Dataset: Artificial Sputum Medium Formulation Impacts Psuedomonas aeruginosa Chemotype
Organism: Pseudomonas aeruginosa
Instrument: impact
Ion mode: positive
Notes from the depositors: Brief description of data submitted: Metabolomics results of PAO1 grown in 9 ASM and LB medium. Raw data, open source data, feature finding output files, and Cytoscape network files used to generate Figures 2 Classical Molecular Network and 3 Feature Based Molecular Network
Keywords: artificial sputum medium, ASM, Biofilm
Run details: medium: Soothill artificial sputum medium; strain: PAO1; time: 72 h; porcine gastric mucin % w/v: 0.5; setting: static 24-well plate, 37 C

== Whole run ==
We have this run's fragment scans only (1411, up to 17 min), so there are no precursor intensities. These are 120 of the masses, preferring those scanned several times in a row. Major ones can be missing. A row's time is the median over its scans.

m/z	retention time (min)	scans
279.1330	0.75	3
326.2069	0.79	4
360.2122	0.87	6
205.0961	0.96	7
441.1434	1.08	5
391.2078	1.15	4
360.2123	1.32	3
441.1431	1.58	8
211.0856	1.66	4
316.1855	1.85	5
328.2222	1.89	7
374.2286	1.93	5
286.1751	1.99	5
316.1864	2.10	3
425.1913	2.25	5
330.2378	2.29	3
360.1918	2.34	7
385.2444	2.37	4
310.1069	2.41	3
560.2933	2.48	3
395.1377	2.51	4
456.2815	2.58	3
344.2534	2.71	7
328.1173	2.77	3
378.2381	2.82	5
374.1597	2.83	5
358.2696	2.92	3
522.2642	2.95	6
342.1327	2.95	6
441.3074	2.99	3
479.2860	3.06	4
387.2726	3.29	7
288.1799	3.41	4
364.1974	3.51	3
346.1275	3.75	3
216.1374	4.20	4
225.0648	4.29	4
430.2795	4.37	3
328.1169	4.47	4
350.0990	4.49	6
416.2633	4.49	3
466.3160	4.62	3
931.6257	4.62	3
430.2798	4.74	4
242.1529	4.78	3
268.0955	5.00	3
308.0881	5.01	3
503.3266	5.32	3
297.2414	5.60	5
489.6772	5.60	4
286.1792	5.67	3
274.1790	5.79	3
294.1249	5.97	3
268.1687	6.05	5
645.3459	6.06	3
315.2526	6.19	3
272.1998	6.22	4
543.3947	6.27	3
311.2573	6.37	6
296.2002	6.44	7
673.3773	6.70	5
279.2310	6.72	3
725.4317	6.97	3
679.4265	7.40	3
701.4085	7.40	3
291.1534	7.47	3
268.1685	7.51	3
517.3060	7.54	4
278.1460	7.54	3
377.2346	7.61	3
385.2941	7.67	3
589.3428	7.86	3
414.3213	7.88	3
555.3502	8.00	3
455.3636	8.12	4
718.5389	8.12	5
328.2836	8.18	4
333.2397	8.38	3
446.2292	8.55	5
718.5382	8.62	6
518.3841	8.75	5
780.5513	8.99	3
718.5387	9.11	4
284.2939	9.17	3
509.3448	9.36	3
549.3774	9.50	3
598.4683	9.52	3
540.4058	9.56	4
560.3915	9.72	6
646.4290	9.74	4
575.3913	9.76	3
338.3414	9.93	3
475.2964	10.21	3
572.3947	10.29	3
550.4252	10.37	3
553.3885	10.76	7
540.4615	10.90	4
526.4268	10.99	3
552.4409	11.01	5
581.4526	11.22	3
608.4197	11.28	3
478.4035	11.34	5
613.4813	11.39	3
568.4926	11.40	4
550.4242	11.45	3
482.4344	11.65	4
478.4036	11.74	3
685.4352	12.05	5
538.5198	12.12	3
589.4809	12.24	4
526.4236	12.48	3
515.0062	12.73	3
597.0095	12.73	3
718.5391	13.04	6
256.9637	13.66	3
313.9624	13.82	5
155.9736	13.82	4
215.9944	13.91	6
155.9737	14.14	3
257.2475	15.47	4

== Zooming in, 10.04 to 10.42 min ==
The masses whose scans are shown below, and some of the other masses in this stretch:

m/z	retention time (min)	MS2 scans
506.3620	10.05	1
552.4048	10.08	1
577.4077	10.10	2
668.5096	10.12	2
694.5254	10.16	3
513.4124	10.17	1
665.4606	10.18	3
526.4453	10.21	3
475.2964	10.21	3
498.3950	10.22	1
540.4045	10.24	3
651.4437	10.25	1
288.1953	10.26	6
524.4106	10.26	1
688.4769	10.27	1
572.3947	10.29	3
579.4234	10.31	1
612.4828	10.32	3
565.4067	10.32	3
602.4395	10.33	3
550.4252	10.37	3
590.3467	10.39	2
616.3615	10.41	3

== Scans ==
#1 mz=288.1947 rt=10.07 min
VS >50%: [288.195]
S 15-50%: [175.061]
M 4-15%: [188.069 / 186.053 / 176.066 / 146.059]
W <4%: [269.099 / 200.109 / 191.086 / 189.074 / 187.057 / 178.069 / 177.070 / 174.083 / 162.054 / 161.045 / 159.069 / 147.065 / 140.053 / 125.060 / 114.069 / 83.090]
Composition C18H26NO2+; not identified further. Likely class: Quinolines and derivatives. A better scan would help confirm this.
Annotated peaks:
125.060 C7H9O2+
146.059 C9H8NO+
162.054 C9H8NO2+
175.061 C10H9NO2+•
188.069 C11H10NO2+
288.195 precursor

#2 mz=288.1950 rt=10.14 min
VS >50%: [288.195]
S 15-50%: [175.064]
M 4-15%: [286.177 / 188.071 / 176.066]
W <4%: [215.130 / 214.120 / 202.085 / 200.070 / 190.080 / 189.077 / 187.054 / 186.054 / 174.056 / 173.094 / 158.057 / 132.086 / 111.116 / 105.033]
Composition C18H26NO2+; not identified further. A better scan would help confirm this.

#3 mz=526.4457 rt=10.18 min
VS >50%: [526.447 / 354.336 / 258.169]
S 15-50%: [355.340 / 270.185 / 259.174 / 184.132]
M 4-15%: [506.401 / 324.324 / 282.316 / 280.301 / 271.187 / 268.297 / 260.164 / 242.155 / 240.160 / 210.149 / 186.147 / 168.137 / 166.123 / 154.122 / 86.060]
Formula candidates: C31H60NO5+, score 0.72. If C31H60NO5+: assigned ions: 354.336 C22H44NO2+, 324.324 C21H42NO+, 282.316 C19H40N+, 270.185 C18H24NO+, 268.297 C18H38N+, 260.164 C16H22NO2+, 258.169 C13H24NO4+, 240.160 C13H22NO3+, 210.149 C12H20NO2+, 186.147 C10H20NO2+, 184.132 C10H18NO2+, 168.137 C10H18NO+, 166.123 C10H16NO+, 154.122 C9H16NO+. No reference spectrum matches.

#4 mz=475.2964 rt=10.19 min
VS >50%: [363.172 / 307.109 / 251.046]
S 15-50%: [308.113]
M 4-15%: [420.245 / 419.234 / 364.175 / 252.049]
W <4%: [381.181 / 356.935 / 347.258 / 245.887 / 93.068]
Ion C28H44O4P+, likely [M+H]+ of C28H43O4P; structure open. Likely class: Organic phosphoric acids and derivatives.
Annotated peaks:
251.046 C12H12O4P+
307.109 C16H20O4P+
363.172 C20H28O4P+
419.234 C24H36O4P+ loss of C4H8

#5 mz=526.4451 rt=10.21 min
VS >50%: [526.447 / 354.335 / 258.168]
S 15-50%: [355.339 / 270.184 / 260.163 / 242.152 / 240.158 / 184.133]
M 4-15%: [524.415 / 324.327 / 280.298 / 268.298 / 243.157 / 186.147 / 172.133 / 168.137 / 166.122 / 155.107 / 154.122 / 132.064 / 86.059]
Formula candidates: C31H60NO5+, score 0.76. If C31H60NO5+: fragment formulas: 354.335 C22H44NO2+, 324.327 C21H42NO+, 280.298 C19H38N+, 270.184 C18H24NO+, 268.298 C18H38N+, 260.163 C16H22NO2+, 258.168 C13H24NO4+, 242.152 C16H20NO+, 240.158 C13H22NO3+, 186.147 C10H20NO2+, 184.133 C10H18NO2+, 172.133 C9H18NO2+, 168.137 C10H18NO+, 166.122 C10H16NO+, 155.107 C9H15O2+, 154.122 C9H16NO+. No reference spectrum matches.

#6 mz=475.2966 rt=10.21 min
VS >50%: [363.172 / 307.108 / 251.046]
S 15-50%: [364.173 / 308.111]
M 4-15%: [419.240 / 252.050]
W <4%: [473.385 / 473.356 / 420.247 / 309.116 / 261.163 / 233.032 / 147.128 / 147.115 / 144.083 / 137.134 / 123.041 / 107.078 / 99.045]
Ion C28H44O4P+, likely [M+H]+ of C28H43O4P; structure open. Likely class: Organic phosphoric acids and derivatives.
Annotated peaks:
251.046 C12H12O4P+
307.108 C16H20O4P+
363.172 C20H28O4P+

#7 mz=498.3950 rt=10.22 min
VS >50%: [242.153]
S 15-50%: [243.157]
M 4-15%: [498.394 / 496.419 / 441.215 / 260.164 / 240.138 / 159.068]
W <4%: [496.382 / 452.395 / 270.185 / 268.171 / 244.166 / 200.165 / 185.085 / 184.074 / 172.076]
Ion formula probably C32H52NO3+.
Annotated peaks:
240.138 C16H18NO+
242.153 C16H20NO+
260.164 C16H22NO2+
498.394 precursor

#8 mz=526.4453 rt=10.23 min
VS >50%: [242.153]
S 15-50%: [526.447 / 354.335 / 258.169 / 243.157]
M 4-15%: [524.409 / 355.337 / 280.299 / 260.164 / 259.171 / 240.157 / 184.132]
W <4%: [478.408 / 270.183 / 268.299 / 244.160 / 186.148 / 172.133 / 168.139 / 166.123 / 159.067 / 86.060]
Formula candidates: C31H60NO5+, score 0.70. If C31H60NO5+: assigned ions: 354.335 C22H44NO2+, 280.299 C19H38N+, 260.164 C16H22NO2+, 258.169 C13H24NO4+, 242.153 C16H20NO+, 240.157 C13H22NO3+, 184.132 C10H18NO2+. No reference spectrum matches.

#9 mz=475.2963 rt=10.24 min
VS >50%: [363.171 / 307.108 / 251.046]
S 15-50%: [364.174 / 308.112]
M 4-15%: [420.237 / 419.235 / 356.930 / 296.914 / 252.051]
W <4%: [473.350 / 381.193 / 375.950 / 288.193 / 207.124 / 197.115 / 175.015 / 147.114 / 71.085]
Ion C28H44O4P+, likely [M+H]+ of C28H43O4P; structure open. Likely class: Organic phosphoric acids and derivatives.
Annotated peaks:
251.046 C12H12O4P+
307.108 C16H20O4P+
363.171 C20H28O4P+
419.235 C24H36O4P+ loss of C4H8

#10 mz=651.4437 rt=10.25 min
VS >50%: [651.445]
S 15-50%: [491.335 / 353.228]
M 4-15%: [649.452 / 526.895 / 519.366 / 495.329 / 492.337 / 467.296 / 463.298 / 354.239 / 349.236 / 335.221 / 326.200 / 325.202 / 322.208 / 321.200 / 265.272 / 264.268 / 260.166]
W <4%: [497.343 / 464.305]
No confident formula. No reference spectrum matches.

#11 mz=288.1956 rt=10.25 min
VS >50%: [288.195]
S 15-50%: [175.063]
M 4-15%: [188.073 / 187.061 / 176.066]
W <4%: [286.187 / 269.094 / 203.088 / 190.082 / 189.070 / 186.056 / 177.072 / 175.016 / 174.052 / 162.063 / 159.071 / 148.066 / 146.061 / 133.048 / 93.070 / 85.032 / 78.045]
Composition C18H26NO2+; not identified further. Likely class: Quinolines and derivatives. A better scan would help confirm this.
Annotated peaks:
93.070 C7H9+
175.063 C10H9NO2+•
288.195 precursor

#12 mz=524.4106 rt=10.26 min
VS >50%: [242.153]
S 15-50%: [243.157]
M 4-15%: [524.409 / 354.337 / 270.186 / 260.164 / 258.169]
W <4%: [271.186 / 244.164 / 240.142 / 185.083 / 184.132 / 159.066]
Ion C34H54NO3+, likely [M+H]+ of C34H53NO3; structure open. A better scan would help confirm this.
Annotated peaks:
242.153 C16H20NO+
260.164 C16H22NO2+
270.186 C18H24NO+
354.337 C22H44NO2+
524.409 precursor

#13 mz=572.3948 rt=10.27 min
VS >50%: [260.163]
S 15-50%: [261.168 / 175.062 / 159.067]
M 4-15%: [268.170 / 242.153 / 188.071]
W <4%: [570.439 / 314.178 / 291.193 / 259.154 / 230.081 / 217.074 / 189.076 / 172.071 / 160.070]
Formula candidates: C34H54NO6+, score 0.44. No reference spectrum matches.

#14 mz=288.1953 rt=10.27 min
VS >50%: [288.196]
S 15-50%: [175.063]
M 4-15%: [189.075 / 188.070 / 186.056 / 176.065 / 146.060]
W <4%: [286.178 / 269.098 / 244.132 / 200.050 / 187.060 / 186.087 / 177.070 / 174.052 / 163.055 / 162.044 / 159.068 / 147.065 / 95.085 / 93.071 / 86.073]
Composition C18H26NO2+; not identified further. Likely class: Quinolines and derivatives.
Annotated peaks:
95.085 C7H11+
146.060 C9H8NO+
159.068 C10H9NO+•
175.063 C10H9NO2+•
188.070 C11H10NO2+
244.132 C15H18NO2+ loss of C3H8
288.196 precursor

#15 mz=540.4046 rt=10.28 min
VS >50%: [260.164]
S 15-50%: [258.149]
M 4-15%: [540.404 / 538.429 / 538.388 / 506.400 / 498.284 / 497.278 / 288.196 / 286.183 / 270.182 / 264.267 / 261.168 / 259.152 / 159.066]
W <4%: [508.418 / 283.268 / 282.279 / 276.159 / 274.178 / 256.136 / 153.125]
Formula candidates: C31H58NO4S+, score 0.10. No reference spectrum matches.

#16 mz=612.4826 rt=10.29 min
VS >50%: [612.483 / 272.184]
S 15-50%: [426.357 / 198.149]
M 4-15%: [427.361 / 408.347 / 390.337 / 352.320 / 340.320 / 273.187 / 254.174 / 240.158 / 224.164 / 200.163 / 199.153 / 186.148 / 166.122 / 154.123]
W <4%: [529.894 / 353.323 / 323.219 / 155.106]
Formula candidates: C35H66NO7+, score 0.61. If C35H66NO7+: fragments: 426.357 C25H48NO4+, 408.347 C25H46NO3+, 390.337 C25H44NO2+, 352.320 C22H42NO2+, 340.320 C21H42NO2+, 323.219 C19H31O4+, 272.184 C14H26NO4+, 254.174 C14H24NO3+, 240.158 C13H22NO3+, 224.164 C13H22NO2+, 200.163 C11H22NO2+, 198.149 C11H20NO2+, 186.148 C10H20NO2+, 166.122 C10H16NO+, 155.106 C9H15O2+, 154.123 C9H16NO+. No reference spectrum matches.

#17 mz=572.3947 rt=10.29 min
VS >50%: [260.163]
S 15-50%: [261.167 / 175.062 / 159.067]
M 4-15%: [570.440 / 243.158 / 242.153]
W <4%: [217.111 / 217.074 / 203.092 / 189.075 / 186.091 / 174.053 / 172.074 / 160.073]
Formula candidates: C34H54NO6+, score 0.43. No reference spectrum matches.

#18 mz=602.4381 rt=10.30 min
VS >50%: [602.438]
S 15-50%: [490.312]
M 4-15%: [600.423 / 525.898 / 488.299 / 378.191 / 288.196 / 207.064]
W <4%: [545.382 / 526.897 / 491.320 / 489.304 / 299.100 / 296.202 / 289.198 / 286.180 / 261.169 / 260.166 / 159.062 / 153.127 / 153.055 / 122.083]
Ion formula probably C34H61NNaO6+. A better scan would help confirm this.
Annotated peaks:
153.127 C10H17O+
159.062 C5H12NaO4+
207.064 C11H11O4+
261.169 C13H25O5+
286.180 C18H24NO2+
288.196 C18H26NO2+
296.202 C20H26NO+
488.299 C26H43NNaO6+
489.304 C26H44NNaO6+•
490.312 C26H45NNaO6+
491.320 C26H46NNaO6+•
602.438 precursor

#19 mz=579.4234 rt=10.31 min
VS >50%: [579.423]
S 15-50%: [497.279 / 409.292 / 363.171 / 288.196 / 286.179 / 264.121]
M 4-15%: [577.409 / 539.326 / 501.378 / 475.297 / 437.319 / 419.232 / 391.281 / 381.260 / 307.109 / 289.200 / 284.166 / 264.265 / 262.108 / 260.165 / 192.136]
Precursor loses C6H6 to 501.378. No confident formula. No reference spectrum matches.

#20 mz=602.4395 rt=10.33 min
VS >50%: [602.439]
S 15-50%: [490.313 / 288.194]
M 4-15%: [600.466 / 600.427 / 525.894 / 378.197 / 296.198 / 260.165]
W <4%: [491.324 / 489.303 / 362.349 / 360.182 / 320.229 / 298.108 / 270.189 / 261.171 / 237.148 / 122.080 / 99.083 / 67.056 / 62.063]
Ion formula probably C34H61NNaO6+. A better scan would help confirm this.
Annotated peaks:
122.080 C4H12NO3+
237.148 C14H21O3+
260.165 C16H22NO2+
489.303 C26H44NNaO6+•
490.313 C26H45NNaO6+
491.324 C26H46NNaO6+•
602.439 precursor

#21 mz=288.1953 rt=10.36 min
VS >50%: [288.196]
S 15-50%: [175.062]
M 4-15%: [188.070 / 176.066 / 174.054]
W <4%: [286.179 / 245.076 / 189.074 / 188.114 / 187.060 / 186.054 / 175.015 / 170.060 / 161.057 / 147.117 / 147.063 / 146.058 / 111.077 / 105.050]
Composition C18H26NO2+; not identified further. Likely class: Quinolines and derivatives. A better scan would help confirm this.
Annotated peaks:
147.117 C11H15+
174.054 C10H8NO2+
175.062 C10H9NO2+•
188.070 C11H10NO2+
288.196 precursor

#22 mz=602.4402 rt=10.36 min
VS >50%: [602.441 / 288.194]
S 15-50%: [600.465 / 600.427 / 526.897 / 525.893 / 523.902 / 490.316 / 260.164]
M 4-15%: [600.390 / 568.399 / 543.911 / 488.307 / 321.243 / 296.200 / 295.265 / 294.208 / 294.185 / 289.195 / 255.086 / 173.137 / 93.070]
Ion formula probably C36H60NO6+.

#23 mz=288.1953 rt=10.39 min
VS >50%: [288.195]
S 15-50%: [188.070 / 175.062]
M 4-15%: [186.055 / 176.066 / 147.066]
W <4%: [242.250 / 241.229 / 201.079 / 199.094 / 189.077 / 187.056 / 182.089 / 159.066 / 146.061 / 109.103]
Composition C18H26NO2+; not identified further. Likely class: Quinolines and derivatives. A better scan would help confirm this.
Annotated peaks:
159.066 C10H9NO+•
175.062 C10H9NO2+•
188.070 C11H10NO2+
189.077 C11H11NO2+•
288.195 precursor

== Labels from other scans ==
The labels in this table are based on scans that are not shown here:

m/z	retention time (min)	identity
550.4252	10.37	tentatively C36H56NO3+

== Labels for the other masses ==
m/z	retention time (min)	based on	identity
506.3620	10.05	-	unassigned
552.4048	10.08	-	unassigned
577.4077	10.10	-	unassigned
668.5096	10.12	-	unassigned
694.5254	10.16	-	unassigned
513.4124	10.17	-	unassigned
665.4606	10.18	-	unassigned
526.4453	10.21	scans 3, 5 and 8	unassigned
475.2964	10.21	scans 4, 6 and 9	probably C28H43O4P [M+H]+
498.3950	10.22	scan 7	tentatively C32H52NO3+
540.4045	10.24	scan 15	unassigned
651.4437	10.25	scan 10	unassigned
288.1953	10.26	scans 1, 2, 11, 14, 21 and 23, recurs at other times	probably C18H26NO2+ (perhaps background, or a peak's tail)
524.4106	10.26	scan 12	probably C34H53NO3 [M+H]+
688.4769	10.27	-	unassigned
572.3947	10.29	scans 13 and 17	unassigned
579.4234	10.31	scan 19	unassigned
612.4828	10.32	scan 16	unassigned
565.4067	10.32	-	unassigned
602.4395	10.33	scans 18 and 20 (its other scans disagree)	tentatively C34H61NNaO6+
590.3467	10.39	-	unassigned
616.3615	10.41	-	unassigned